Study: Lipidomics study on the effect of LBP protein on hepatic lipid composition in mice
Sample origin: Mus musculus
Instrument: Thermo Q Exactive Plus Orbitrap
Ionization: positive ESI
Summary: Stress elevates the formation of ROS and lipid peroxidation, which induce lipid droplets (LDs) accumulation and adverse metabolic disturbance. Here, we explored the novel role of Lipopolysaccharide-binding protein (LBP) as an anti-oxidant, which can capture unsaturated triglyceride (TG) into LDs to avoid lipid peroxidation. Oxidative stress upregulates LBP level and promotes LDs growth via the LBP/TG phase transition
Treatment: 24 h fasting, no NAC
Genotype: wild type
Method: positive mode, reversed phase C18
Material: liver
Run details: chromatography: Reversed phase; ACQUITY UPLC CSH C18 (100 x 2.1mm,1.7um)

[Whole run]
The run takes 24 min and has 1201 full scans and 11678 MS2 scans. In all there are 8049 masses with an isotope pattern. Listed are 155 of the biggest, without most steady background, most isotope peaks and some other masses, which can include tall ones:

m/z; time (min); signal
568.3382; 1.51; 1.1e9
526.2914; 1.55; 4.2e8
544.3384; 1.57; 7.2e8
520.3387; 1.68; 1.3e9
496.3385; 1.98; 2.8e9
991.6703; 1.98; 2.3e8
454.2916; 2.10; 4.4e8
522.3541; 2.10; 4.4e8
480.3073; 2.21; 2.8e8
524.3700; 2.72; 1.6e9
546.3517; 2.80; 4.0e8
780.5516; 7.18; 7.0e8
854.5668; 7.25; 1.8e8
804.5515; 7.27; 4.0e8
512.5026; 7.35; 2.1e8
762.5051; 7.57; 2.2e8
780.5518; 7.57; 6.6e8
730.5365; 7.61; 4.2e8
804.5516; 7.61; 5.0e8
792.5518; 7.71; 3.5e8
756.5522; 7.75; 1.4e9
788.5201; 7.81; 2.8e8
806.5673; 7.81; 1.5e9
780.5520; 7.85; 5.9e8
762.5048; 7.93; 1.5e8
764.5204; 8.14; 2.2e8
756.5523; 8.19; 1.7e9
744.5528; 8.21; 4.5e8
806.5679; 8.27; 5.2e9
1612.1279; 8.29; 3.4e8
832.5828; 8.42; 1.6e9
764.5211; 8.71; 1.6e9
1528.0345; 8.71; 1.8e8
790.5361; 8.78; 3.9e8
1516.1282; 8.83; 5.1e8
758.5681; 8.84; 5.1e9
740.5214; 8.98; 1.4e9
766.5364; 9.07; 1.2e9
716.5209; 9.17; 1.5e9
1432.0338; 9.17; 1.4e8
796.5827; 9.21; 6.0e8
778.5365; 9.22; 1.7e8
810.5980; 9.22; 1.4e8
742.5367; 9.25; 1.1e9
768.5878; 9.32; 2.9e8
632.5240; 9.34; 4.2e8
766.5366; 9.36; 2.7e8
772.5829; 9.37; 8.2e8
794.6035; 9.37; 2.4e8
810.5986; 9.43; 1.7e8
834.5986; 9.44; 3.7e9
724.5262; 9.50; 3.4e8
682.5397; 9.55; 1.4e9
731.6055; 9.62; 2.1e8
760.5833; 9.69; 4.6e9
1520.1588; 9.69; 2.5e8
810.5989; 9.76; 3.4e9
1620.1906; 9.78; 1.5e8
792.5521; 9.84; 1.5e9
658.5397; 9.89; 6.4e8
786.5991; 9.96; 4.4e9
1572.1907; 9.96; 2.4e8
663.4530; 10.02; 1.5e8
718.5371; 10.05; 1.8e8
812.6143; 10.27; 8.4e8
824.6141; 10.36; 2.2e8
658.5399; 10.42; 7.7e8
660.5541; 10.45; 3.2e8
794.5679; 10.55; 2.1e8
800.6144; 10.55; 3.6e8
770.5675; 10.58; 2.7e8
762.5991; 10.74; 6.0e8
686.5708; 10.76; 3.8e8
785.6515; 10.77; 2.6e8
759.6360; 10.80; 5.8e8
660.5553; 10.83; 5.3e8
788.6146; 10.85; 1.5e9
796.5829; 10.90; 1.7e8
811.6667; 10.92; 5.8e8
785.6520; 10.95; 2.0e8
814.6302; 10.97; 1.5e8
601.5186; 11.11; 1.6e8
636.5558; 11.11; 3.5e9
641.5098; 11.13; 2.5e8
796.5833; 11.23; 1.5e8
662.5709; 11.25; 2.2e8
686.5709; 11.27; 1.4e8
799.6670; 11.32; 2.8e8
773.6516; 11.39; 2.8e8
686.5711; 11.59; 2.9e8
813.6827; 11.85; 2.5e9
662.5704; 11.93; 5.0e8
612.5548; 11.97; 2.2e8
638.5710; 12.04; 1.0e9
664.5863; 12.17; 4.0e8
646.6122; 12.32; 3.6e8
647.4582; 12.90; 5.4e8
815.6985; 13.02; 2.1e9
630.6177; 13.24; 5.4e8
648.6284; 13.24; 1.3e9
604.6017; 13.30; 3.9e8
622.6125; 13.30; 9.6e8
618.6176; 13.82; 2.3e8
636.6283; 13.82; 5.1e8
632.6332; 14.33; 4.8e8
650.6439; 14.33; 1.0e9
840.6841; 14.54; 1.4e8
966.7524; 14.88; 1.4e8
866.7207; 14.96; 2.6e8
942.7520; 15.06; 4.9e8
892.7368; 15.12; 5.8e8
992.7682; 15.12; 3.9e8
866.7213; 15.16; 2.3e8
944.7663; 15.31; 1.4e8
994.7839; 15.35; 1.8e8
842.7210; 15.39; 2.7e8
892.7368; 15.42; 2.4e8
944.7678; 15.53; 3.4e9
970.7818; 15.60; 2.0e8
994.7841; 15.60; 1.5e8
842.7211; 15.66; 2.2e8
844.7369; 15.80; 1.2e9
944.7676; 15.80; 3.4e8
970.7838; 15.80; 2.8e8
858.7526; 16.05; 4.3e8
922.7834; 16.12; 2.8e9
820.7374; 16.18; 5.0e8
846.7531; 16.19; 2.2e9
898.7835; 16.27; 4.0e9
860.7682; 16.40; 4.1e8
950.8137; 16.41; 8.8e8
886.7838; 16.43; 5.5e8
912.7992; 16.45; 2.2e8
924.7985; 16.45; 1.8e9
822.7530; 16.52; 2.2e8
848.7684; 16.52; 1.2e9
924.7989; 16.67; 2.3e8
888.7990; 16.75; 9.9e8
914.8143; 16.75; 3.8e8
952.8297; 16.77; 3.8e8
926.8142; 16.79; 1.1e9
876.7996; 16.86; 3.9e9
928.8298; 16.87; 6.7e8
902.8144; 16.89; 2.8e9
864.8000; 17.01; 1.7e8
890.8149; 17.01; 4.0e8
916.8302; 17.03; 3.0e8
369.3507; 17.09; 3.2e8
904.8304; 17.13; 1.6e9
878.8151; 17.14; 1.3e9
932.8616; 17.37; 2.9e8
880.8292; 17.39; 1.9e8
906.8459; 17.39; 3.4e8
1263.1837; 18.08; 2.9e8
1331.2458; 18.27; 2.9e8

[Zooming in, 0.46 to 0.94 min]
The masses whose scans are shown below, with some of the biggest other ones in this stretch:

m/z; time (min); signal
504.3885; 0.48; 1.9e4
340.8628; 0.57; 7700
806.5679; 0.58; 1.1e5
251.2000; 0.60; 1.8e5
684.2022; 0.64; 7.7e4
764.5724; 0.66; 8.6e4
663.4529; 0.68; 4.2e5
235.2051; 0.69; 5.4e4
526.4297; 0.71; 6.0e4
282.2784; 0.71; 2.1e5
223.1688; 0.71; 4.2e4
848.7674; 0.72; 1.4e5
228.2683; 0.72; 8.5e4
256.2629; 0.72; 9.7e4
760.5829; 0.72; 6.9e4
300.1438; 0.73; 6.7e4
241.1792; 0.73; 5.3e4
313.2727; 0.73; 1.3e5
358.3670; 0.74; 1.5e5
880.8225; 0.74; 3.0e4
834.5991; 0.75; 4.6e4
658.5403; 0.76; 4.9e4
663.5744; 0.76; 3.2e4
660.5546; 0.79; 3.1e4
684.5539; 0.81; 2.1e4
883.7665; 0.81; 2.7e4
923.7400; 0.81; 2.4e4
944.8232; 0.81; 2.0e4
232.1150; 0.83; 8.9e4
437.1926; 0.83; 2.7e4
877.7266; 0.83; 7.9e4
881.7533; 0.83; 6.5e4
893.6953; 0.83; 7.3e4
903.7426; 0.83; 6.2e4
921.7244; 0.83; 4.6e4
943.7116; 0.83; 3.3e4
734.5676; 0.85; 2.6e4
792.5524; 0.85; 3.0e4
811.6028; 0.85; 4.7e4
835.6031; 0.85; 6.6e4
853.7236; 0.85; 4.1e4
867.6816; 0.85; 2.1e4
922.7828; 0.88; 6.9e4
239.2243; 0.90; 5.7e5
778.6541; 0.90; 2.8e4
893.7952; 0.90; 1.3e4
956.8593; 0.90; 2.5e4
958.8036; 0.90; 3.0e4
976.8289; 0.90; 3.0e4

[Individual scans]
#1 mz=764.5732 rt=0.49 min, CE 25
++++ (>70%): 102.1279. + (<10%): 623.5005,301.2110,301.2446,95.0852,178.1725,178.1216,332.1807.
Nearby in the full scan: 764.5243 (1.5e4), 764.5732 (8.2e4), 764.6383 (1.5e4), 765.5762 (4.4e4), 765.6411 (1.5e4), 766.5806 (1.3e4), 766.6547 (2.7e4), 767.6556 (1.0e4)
By mass alone: 102.1279 C6H16N+, 95.0852 C7H11+. No confident formula. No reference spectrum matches.

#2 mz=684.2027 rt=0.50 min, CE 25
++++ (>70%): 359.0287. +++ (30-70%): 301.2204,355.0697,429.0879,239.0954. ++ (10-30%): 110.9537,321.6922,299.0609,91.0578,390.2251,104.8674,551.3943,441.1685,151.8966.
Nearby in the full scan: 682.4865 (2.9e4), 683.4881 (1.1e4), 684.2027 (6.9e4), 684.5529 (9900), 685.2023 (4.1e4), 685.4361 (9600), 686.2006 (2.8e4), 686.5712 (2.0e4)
Likely siloxane background ion.

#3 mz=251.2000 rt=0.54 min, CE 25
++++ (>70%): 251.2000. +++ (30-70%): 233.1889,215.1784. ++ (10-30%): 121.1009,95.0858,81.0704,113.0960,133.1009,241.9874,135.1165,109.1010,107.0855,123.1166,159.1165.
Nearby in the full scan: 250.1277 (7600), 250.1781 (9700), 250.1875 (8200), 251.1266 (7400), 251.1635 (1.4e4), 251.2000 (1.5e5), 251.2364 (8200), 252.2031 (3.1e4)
Ion formula C16H27O2+; adduct and structure open.
Peak assignments: 81.0704 C6H9+ (loss of C10H18O2); 95.0858 C7H11+ (loss of C9H16O2); 107.0855 C8H11+ (loss of C8H16O2); 109.1010 C8H13+ (loss of C8H14O2); 113.0960 C7H13O+ (loss of C9H14O); 121.1009 C9H13+ (loss of C7H14O2); 123.1166 C9H15+ (loss of C7H12O2); 133.1009 C10H13+ (loss of C6H14O2); 135.1165 C10H15+ (loss of C6H12O2); 251.2000 C16H27O2+ (precursor)

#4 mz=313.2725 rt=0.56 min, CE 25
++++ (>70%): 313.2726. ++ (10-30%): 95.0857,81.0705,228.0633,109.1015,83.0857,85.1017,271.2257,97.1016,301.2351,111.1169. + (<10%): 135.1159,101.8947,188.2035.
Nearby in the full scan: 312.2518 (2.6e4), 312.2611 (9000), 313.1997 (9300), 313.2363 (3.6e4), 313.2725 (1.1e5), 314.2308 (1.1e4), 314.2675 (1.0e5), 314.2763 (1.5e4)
Ion formula C19H37O3+; adduct and structure open.
Peak assignments: 81.0705 C6H9+; 83.0857 C6H11+; 85.1017 C6H13+; 95.0857 C7H11+; 97.1016 C7H13+; 109.1015 C8H13+; 111.1169 C8H15+; 313.2726 C19H37O3+ (precursor)

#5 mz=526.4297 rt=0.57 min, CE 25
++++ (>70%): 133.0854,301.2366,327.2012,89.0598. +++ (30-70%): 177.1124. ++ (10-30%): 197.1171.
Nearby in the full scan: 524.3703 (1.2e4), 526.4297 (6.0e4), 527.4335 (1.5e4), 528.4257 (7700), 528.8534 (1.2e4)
Likely formula C27H56O8 ([M+NH4]+, ion C27H60NO8+). Class: Organooxygen compounds.
Peak assignments: 197.1171 C11H17O3+; 327.2012 C14H31O8+ (loss of C13H29N)
Possible structures for C27H56O8 [M+NH4]+ (probability): CCCCCCCCCCCCCOCCOCCOCCOCCOCCOCCOCCO: 0.19; CCCCCCCCCCCC(C)OCCOCCOCCOCCOCCOCCOCCO (in silico): 0.10; other: 0.71

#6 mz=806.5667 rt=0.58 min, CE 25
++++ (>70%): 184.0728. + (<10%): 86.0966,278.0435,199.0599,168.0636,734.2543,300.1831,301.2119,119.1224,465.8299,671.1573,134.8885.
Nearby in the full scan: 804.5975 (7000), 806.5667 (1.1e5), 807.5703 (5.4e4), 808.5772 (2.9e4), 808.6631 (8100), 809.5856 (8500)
PC 38:6, C46H80NO8P, [M+H]+; phosphatidylcholine by its class-specific fragments. Sum composition; the individual chains are not resolved.
Peak assignments: 184.0728 C5H15NO4P+

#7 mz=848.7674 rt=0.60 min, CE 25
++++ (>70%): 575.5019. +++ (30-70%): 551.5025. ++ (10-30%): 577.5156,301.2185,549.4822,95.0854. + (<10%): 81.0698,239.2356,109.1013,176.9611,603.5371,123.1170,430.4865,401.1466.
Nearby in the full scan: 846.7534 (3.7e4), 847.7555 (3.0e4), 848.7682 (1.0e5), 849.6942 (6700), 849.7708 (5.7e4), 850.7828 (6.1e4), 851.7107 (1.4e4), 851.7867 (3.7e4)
Level 3: TG 50:2 | C53H98O6 | [M+NH4]+. Only the total of carbons and double bonds is known.
Peak assignments: 81.0698 C6H9+; 95.0854 C7H11+; 109.1013 C8H13+; 123.1170 C9H15+; 551.5025 C35H67O4+; 575.5019 C37H67O4+; 603.5371 C39H71O4+

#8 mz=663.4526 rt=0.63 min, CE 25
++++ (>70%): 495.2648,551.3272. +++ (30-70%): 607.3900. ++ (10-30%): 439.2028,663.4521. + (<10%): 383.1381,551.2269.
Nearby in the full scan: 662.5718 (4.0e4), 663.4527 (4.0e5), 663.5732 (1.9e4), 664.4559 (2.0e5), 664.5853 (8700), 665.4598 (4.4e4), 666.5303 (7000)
C42H63O4P, seen as [M+H]+. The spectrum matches Tris(2,4-di-tert-butylphenyl)phosphate, CC(C)(C)c1ccc(OP(=O)(Oc2ccc(C(C)(C)C)cc2C(C)(C)C)Oc2ccc(C(C)(C)C)cc2C(C)(C)C)c(C(C)(C)C)c1 (MSI level 2). A positional isomer or stereoisomer could give the same spectrum. (Organic acids and derivatives / Organic phosphoric acids and derivatives).
Peak assignments: 439.2028 C26H32O4P+; 495.2648 C30H40O4P+ (loss of C12H24); 551.3272 C34H48O4P+ (loss of C8H16); 607.3900 C38H56O4P+ (loss of C4H8); 663.4521 C42H64O4P+ (precursor)

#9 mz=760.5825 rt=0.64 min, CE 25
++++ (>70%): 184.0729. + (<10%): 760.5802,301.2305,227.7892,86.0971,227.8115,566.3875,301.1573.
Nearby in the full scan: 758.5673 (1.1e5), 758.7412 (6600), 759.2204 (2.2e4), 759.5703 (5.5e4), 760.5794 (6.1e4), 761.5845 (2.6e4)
Lipid: PC 34:1 (C42H82NO8P, [M+H]+). Sum composition; the individual chains are not resolved.
Peak assignments: 86.0971 C5H12N+; 184.0729 C5H15NO4P+; 760.5802 C42H83NO8P+ (precursor)

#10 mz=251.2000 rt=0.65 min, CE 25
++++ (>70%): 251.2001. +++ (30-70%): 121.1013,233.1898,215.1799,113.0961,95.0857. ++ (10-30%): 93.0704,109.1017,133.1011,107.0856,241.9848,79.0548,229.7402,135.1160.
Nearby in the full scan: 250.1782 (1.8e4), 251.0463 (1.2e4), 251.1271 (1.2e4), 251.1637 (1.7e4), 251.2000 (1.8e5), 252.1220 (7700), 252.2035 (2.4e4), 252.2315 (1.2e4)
Ion formula C16H27O2+; adduct and structure open.
Peak assignments: 79.0548 C6H7+ (loss of C10H20O2); 93.0704 C7H9+ (loss of C9H18O2); 95.0857 C7H11+ (loss of C9H16O2); 107.0856 C8H11+ (loss of C8H16O2); 109.1017 C8H13+ (loss of C8H14O2); 113.0961 C7H13O+ (loss of C9H14O); 121.1013 C9H13+ (loss of C7H14O2); 133.1011 C10H13+ (loss of C6H14O2); 215.1799 C16H23+ (loss of 2 H2O); 233.1898 C16H25O+ (loss of H2O); 251.2001 C16H27O2+ (precursor)

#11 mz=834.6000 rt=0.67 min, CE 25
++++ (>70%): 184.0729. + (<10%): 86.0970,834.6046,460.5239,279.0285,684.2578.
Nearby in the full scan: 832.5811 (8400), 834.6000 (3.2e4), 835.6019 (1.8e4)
phosphatidylcholine; PC 40:6; C48H84NO8P; [M+H]+. Only the total of carbons and double bonds is known.
Peak assignments: 86.0970 C5H12N+; 184.0729 C5H15NO4P+; 834.6046 C48H85NO8P+ (precursor)

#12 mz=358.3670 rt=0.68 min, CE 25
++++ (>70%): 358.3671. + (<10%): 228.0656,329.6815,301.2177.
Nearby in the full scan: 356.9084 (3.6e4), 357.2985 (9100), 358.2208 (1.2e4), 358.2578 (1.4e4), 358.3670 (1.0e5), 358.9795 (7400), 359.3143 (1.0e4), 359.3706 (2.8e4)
Best ion formula, uncertain: C22H48NO2+.

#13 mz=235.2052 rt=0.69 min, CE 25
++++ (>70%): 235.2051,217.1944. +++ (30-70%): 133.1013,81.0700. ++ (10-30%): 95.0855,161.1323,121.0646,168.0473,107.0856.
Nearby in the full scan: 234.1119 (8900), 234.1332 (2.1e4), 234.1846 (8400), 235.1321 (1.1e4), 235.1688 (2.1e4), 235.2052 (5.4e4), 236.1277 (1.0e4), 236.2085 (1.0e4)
Ion formula C16H27O+; adduct and structure open.
Peak assignments: 81.0700 C6H9+ (loss of C10H18O); 95.0855 C7H11+ (loss of C9H16O); 107.0856 C8H11+ (loss of C8H16O); 121.0646 C8H9O+ (loss of C8H18); 133.1013 C10H13+ (loss of C6H14O); 161.1323 C12H17+ (loss of C4H10O); 235.2051 C16H27O+ (precursor)

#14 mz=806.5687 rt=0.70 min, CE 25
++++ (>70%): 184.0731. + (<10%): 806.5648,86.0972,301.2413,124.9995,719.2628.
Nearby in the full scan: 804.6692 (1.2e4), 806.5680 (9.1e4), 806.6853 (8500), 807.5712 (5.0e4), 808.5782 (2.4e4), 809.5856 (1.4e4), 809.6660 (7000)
PC 38:6, C46H80NO8P, [M+H]+; phosphatidylcholine by its class-specific fragments. Only the total of carbons and double bonds is known.
Peak assignments: 86.0972 C5H12N+; 184.0731 C5H15NO4P+; 806.5648 C46H81NO8P+ (precursor)

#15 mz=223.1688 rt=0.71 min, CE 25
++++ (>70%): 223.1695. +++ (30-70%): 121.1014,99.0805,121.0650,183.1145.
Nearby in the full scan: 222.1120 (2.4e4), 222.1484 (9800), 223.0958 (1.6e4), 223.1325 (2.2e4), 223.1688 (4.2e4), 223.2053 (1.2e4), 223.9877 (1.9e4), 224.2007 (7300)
Ion formula C14H23O2+; adduct and structure open.
Peak assignments: 99.0805 C6H11O+ (loss of C8H12O); 121.0650 C8H9O+ (loss of C6H14O); 121.1014 C9H13+ (loss of C5H10O2); 223.1695 C14H23O2+ (precursor)

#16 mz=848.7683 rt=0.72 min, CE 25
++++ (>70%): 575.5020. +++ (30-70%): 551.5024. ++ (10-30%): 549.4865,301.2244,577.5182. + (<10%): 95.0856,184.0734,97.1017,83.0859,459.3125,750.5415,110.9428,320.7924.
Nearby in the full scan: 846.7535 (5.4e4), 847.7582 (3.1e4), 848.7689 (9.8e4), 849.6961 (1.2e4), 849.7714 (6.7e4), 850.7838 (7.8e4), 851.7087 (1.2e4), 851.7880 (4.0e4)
[M+NH4]+ of TG 50:2, C53H98O6 (rule-based lipid annotation). Only the total of carbons and double bonds is known.
Peak assignments: 83.0859 C6H11+; 95.0856 C7H11+; 97.1017 C7H13+; 549.4865 C35H65O4+; 551.5024 C35H67O4+; 575.5020 C37H67O4+; 577.5182 C37H69O4+

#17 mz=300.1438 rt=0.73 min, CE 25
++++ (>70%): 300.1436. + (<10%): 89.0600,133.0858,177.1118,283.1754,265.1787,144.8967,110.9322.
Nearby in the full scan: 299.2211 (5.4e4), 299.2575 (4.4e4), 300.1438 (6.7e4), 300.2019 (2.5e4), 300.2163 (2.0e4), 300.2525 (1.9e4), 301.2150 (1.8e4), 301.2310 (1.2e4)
Best ion formula, uncertain: C14H22NO6+. This spectrum alone may not be enough to confirm it. The spectrum may be mixed.
Peak assignments: 89.0600 C4H9O2+; 133.0858 C6H13O3+ (loss of C8H9NO3); 177.1118 C8H17O4+ (loss of C6H5NO2); 300.1436 C14H22NO6+ (precursor)

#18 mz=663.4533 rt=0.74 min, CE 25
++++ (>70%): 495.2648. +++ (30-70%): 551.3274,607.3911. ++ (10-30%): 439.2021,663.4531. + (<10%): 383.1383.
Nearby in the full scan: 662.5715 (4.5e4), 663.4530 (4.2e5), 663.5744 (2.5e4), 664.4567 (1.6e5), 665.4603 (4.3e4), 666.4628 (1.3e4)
Tris(2,4-di-tert-butylphenyl)phosphate, C42H63O4P, [M+H]+, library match (level 2). SMILES CC(C)(C)c1ccc(OP(=O)(Oc2ccc(C(C)(C)C)cc2C(C)(C)C)Oc2ccc(C(C)(C)C)cc2C(C)(C)C)c(C(C)(C)C)c1. Class: Organic phosphoric acids and derivatives.
Peak assignments: 439.2021 C26H32O4P+; 495.2648 C30H40O4P+ (loss of C12H24); 551.3274 C34H48O4P+ (loss of C8H16); 607.3911 C38H56O4P+ (loss of C4H8); 663.4531 C42H64O4P+ (precursor)

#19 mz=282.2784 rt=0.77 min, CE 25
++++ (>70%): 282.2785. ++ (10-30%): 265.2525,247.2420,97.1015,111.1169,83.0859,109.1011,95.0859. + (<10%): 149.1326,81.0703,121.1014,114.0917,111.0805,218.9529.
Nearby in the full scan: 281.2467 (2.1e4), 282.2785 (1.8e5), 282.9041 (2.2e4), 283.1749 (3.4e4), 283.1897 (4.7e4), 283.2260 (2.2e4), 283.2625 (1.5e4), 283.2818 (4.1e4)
Tentative: FA 18:1 amide (C18H35NO, [M+H]+). The chain is known only by its carbons and double bonds. Belongs to fatty acid amide.
Peak assignments: 83.0859 C6H11+ (loss of C12H25NO); 95.0859 C7H11+ (loss of C11H25NO); 97.1015 C7H13+ (loss of C11H23NO); 111.1169 C8H15+ (loss of C10H21NO); 114.0917 C6H12NO+ (loss of C12H24); 149.1326 C11H17+; 247.2420 C18H31+ (loss of H2O + NH3); 265.2525 C18H33O+ (loss of NH3); 282.2785 C18H36NO+ (precursor)

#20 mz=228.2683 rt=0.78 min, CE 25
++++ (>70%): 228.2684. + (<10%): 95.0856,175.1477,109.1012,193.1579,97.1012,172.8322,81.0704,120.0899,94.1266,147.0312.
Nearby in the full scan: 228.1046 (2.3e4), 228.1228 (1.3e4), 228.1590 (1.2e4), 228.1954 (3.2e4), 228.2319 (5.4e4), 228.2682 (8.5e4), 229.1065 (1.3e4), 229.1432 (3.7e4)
Ion formula C15H34N+; adduct and structure open. A better scan would help confirm this. The spectrum may be mixed.

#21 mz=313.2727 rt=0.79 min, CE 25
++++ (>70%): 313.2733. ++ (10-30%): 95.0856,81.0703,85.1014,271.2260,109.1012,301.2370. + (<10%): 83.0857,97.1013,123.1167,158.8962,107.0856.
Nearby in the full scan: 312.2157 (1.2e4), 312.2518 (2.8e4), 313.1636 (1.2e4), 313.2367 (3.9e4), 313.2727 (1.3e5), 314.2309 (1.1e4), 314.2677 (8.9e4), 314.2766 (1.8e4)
Ion formula C19H37O3+; adduct and structure open. Class: Glycerolipids.
Peak assignments: 81.0703 C6H9+; 83.0857 C6H11+; 85.1014 C6H13+; 95.0856 C7H11+; 97.1013 C7H13+; 107.0856 C8H11+; 109.1012 C8H13+; 123.1167 C9H15+ (loss of C10H22O3); 271.2260 C16H31O3+ (loss of C3H6); 313.2733 C19H37O3+ (precursor)

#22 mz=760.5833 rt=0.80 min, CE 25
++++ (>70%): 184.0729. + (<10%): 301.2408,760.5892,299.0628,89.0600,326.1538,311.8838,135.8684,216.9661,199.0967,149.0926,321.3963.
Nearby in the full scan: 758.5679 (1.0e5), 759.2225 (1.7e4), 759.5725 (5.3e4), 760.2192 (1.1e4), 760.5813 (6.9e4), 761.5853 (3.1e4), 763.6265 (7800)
Fragments are those of a phosphatidylcholine. Mass fits PC 34:1, C42H82NO8P, as [M+H]+.
Peak assignments: 184.0729 C5H15NO4P+; 760.5892 C42H83NO8P+ (precursor)

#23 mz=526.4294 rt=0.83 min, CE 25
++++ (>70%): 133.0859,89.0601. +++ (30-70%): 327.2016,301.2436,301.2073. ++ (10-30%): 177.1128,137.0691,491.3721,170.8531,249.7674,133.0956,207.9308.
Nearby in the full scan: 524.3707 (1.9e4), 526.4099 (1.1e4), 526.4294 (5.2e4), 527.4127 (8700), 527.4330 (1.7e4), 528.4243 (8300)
Ion formula C27H60NO8+; adduct and structure open. Class: Organooxygen compounds.
Peak assignments: 327.2016 C14H31O8+ (loss of C13H29N)

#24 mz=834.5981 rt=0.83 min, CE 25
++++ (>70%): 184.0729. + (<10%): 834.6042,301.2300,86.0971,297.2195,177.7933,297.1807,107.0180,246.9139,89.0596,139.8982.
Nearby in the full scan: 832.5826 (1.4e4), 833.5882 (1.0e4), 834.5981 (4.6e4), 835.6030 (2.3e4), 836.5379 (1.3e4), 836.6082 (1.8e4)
PC 40:6, C48H84NO8P, [M+H]+; phosphatidylcholine by its class-specific fragments. Only the total of carbons and double bonds is known.
Peak assignments: 184.0729 C5H15NO4P+; 834.6042 C48H85NO8P+ (precursor)

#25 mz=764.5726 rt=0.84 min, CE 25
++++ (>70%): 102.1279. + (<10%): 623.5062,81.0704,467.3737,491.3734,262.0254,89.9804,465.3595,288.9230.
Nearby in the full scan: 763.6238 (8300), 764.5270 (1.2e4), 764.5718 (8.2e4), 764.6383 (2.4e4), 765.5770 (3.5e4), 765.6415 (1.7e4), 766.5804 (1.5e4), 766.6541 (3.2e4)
By mass alone: 102.1279 C6H16N+, 81.0704 C6H9+. No confident formula. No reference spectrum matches.

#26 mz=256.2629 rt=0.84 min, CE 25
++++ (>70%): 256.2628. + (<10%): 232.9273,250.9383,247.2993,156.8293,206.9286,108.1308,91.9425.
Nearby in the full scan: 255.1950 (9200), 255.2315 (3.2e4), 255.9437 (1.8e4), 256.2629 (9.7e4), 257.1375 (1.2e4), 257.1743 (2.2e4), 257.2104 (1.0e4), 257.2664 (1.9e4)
Best ion formula, uncertain: C16H34NO+.

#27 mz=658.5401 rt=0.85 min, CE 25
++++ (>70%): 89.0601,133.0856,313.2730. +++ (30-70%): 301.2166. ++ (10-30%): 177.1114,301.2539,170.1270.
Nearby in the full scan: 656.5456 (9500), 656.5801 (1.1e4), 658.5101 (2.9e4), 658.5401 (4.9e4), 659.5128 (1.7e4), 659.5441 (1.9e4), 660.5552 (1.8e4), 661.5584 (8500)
Likely formula C41H68O5 ([M+NH4]+, ion C41H72NO5+). Class: Glycerolipids. A better scan would help confirm this.
Peak assignments: 301.2166 C20H29O2+; 301.2539 C21H33O+; 313.2730 C19H37O3+

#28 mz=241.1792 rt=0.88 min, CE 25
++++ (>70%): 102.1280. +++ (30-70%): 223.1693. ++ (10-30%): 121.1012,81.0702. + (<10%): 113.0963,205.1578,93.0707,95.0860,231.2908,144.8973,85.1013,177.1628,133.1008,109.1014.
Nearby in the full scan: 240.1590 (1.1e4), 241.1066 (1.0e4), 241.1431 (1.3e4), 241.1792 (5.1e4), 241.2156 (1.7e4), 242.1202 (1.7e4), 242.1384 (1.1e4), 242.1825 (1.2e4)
Ion formula C14H25O3+; adduct and structure open. Some main peaks are unassigned, so the spectrum may be mixed.

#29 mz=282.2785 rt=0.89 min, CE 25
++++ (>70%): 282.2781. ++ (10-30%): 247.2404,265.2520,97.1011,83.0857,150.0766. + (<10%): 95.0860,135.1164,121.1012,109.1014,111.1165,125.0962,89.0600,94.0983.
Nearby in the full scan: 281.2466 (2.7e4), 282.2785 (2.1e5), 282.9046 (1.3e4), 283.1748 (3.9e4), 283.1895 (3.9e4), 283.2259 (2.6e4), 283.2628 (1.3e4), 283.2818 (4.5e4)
Ion formula C18H36NO+; adduct and structure open. Class: Fatty Acyls.
Peak assignments: 83.0857 C6H11+ (loss of C12H25NO); 95.0860 C7H11+ (loss of C11H25NO); 97.1011 C7H13+ (loss of C11H23NO); 109.1014 C8H13+ (loss of C10H23NO); 111.1165 C8H15+ (loss of C10H21NO); 121.1012 C9H13+; 125.0962 C8H13O+ (loss of C10H23N); 135.1164 C10H15+; 265.2520 C18H33O+ (loss of NH3); 282.2781 C18H36NO+ (precursor)

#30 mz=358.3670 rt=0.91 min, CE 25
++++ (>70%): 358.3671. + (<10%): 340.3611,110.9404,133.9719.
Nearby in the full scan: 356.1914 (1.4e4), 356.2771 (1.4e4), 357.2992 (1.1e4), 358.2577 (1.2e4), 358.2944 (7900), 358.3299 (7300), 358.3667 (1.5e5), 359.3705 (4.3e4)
Best ion formula, uncertain: C22H48NO2+. A better scan would help confirm this.

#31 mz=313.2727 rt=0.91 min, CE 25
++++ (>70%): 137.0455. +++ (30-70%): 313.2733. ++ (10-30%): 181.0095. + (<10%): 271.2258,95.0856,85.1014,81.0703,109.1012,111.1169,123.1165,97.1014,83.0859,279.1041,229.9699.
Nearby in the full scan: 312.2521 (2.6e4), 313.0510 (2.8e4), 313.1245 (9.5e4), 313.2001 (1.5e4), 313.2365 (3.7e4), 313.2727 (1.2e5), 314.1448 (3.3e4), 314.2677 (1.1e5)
Best ion formula, uncertain: C19H37O3+. Possibly formed in the source. Some main peaks are unassigned, so the spectrum may be mixed. The spectrum may be mixed.

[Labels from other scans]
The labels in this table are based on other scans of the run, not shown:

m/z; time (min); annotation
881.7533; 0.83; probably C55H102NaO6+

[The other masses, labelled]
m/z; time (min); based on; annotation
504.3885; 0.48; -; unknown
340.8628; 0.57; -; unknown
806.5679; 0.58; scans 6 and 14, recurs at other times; PC 38:6, C46H80NO8P [M+H]+ (perhaps background, or a peak's tail)
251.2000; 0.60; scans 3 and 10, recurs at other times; C16H27O2+ (perhaps background, or a peak's tail)
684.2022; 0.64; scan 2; probably a siloxane background ion
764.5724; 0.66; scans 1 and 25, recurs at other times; unknown (perhaps background, or a peak's tail)
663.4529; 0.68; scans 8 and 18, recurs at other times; putatively Tris(2,4-di-tert-butylphenyl)phosphate, C42H63O4P [M+H]+, usually a lab contaminant (perhaps background, or a peak's tail)
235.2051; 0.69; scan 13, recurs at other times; C16H27O+ (perhaps background, or a peak's tail)
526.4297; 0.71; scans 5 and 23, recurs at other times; probably C27H56O8 [M+NH4]+ (perhaps background, or a peak's tail)
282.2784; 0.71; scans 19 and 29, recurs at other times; tentatively FA 18:1 amide or an isomer, C18H35NO [M+H]+, usually a lab contaminant (perhaps background, or a peak's tail)
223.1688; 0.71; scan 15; C14H23O2+
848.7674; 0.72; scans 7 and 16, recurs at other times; TG 50:2, C53H98O6 [M+NH4]+ (perhaps background, or a peak's tail)
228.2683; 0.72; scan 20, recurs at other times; probably C15H34N+ (the spectrum may be mixed) (perhaps background, or a peak's tail)
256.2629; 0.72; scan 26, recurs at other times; tentatively C16H34NO+ (perhaps background, or a peak's tail)
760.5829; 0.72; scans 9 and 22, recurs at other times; PC 34:1, C42H82NO8P [M+H]+ (perhaps background, or a peak's tail)
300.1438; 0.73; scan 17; tentatively C14H22NO6+ (the spectrum may be mixed)
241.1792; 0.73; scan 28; probably C14H25O3+ (the spectrum may be mixed)
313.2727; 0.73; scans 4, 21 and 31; C19H37O3+
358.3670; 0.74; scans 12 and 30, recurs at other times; tentatively C22H48NO2+ (perhaps background, or a peak's tail)
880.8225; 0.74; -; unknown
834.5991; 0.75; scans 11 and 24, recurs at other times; PC 40:6, C48H84NO8P [M+H]+ (perhaps background, or a peak's tail)
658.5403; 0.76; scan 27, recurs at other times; probably C41H68O5 [M+NH4]+ (perhaps background, or a peak's tail)
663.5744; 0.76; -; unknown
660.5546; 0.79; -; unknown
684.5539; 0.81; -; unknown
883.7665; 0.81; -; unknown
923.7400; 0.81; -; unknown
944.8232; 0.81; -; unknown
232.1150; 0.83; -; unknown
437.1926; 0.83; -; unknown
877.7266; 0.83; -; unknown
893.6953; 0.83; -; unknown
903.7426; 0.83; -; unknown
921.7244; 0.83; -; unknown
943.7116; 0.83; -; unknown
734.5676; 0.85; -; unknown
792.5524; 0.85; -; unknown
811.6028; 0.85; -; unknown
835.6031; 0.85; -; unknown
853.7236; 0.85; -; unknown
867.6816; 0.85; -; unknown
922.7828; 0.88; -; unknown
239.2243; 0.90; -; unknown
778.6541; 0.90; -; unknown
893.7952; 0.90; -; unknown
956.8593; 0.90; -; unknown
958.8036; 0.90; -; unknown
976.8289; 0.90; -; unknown